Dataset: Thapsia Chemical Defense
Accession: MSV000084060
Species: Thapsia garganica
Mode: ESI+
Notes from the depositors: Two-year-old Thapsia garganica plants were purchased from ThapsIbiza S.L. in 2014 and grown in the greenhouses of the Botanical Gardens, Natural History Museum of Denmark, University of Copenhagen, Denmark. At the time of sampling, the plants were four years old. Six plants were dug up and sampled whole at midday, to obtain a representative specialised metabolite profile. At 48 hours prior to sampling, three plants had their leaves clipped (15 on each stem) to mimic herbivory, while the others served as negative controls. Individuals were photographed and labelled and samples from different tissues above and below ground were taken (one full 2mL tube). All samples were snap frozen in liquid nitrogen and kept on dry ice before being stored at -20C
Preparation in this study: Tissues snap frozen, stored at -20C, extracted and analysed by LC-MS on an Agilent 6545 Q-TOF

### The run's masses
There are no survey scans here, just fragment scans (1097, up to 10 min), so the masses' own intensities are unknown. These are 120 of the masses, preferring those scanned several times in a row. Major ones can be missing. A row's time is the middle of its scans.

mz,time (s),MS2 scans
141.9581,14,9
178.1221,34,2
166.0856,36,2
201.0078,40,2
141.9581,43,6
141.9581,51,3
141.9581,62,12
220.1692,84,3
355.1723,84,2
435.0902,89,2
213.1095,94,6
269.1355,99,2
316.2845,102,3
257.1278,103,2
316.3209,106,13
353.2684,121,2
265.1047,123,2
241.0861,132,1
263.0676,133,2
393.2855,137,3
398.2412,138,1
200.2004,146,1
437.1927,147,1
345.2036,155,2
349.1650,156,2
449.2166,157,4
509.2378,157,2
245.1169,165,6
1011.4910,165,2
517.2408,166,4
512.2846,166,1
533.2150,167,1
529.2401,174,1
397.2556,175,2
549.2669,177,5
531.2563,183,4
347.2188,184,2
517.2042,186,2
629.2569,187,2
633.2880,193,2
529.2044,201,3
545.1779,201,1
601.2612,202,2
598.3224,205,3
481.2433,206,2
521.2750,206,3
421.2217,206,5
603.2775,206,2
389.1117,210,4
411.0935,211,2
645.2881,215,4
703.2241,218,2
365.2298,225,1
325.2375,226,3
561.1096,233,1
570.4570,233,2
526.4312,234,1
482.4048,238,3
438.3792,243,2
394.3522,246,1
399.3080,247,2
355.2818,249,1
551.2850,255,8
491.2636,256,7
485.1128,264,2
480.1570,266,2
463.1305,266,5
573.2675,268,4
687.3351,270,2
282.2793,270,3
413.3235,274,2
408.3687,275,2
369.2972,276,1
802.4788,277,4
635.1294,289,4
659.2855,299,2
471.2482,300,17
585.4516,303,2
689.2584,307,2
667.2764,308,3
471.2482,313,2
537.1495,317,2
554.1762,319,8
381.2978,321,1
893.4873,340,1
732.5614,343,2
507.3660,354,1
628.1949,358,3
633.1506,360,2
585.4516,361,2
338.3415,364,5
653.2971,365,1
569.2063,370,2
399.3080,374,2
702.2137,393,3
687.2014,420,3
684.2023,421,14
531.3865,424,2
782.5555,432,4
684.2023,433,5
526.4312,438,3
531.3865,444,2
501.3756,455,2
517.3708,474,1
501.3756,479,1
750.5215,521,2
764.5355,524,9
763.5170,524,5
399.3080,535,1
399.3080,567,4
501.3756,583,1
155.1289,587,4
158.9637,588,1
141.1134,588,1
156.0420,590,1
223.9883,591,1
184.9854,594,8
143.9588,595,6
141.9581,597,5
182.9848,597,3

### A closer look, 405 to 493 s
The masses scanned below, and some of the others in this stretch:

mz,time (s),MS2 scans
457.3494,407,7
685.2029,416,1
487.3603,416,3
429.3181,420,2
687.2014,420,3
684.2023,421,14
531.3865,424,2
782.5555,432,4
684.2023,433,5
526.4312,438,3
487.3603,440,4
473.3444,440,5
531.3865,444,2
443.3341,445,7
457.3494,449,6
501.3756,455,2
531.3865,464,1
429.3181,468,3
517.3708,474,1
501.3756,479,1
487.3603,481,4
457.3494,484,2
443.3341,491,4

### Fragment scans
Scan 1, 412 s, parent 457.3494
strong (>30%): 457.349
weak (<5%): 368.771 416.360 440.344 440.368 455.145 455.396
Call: Tentative composition C24H50NaO6+. A better scan would help confirm this.

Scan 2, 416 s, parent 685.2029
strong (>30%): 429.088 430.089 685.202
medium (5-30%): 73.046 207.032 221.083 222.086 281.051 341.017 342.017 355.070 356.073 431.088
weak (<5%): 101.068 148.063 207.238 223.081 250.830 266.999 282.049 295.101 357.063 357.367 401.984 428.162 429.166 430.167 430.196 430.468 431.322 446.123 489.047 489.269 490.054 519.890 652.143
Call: Reads as siloxane background ion. A better scan would help confirm this.

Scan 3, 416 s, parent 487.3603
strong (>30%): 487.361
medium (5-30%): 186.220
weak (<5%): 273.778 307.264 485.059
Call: Tentative composition C25H52NaO7+. A better scan would help confirm this.

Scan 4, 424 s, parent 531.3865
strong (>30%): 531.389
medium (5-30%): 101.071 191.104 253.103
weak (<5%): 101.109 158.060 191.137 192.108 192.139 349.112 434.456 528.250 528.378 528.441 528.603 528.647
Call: Tentative composition C27H56NaO8+. Another ion of the same compound would help confirm this.

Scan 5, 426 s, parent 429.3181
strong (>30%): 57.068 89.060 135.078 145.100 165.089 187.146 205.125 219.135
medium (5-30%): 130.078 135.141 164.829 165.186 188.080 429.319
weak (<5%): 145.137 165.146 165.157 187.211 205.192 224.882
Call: Tentative composition C22H46NaO6+. A better scan would help confirm this.

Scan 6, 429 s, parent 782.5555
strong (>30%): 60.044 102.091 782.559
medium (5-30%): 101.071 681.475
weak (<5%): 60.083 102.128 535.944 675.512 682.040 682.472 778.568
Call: Low-mass fragments fit 102.128 C6H16N+, 101.071 C4H9N2O+, 60.044 C2H6NO+. Formula: undetermined. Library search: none.

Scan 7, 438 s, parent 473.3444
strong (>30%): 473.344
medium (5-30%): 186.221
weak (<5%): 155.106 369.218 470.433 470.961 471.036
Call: Tentative composition C24H50NaO7+. A better scan would help confirm this.

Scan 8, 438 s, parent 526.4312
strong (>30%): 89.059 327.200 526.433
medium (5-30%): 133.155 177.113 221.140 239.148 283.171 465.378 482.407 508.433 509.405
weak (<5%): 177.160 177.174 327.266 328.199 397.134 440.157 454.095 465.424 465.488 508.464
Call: Mass differences fit NH3 to 509.405. Fragment formulas: 465.378 C25H53O7+, 327.200 C14H31O8+. Tentative composition C27H60NO8+.
Structure candidates for C27H56O8 [M+NH4]+, most likely first:
  CCCCCCCCCCCCCOCCOCCOCCOCCOCCOCCOCCO (14%)
  CCCCCCCCCCCC(C)OCCOCCOCCOCCOCCOCCOCCO (in silico) (4%)
  CC(C)CCCCCCCCCCOCCOCCOCCOCCOCCOCCOCCO (3%)
  not listed (79%)

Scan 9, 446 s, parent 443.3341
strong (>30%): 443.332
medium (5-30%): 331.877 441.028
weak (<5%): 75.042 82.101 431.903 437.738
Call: Tentative composition C23H48NaO6+. A better scan would help confirm this.

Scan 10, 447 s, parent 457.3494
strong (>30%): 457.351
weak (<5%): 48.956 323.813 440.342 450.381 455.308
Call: Tentative composition C24H50NaO6+. A better scan would help confirm this.

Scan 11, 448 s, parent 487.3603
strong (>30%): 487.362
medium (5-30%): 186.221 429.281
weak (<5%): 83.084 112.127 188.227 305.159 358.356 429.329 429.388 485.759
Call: Tentative composition C25H52NaO7+. A better scan would help confirm this.

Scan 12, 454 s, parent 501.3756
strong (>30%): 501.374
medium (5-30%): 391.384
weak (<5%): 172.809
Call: Tentative composition C26H54NaO7+. A better scan would help confirm this.

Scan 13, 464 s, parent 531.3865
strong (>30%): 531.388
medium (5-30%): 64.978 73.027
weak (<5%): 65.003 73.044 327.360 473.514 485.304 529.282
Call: Composition C27H56NaO8+; not identified further. Another ion of the same compound would help confirm this.

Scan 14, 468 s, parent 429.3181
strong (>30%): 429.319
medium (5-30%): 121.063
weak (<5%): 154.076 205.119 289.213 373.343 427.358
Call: Composition C22H46NaO6+; not identified further. A better scan would help confirm this.

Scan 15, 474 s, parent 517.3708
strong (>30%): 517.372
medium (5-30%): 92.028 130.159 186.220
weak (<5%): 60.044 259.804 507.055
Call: Low-mass fragments fit 130.159 C8H20N+, 60.044 C2H6NO+. Formula: undetermined. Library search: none.

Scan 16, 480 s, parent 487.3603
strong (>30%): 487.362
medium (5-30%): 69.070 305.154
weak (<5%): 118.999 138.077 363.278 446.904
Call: Tentative composition C25H52NaO7+. A better scan would help confirm this.
Structure candidates for C25H52O7 [M+Na]+, most likely first:
  CCCCCCCCCCCCCOCCOCCOCCOCCOCCOCCO (34%)
  CC(C)CCCCCCCCCCOCCOCCOCCOCCOCCOCCO (4%)
  not listed (62%)

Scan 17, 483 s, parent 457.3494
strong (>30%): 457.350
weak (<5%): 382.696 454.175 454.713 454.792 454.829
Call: Tentative composition C24H50NaO6+. A better scan would help confirm this.

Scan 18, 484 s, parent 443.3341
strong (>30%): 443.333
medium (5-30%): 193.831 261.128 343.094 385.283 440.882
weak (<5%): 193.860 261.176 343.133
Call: Tentative composition C23H48NaO6+. A better scan would help confirm this.

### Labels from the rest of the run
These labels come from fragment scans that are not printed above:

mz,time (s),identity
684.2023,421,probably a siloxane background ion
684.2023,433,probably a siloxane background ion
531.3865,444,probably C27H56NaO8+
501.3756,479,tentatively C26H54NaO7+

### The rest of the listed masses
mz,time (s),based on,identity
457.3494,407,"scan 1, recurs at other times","tentatively C24H50NaO6+ (perhaps background, or a peak's tail)"
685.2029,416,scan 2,probably a siloxane background ion
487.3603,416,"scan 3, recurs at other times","tentatively C25H52NaO7+ (perhaps background, or a peak's tail)"
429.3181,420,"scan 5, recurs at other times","tentatively C22H46NaO6+ (perhaps background, or a peak's tail)"
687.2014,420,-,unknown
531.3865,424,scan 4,tentatively C27H56NaO8+
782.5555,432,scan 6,unknown
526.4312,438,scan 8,tentatively C27H60NO8+
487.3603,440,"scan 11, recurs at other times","tentatively C25H52NaO7+ (perhaps background, or a peak's tail)"
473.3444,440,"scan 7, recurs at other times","tentatively C24H50NaO7+ (perhaps background, or a peak's tail)"
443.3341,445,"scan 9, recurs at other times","tentatively C23H48NaO6+ (perhaps background, or a peak's tail)"
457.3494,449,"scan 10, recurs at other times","tentatively C24H50NaO6+ (perhaps background, or a peak's tail)"
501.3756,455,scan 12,tentatively C26H54NaO7+
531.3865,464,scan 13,probably C27H56NaO8+
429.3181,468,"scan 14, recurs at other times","probably C22H46NaO6+ (perhaps background, or a peak's tail)"
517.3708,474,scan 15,unknown
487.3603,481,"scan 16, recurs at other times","tentatively C25H52NaO7+ (perhaps background, or a peak's tail)"
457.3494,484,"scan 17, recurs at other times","tentatively C24H50NaO6+ (perhaps background, or a peak's tail)"
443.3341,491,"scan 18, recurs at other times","tentatively C23H48NaO6+ (perhaps background, or a peak's tail)"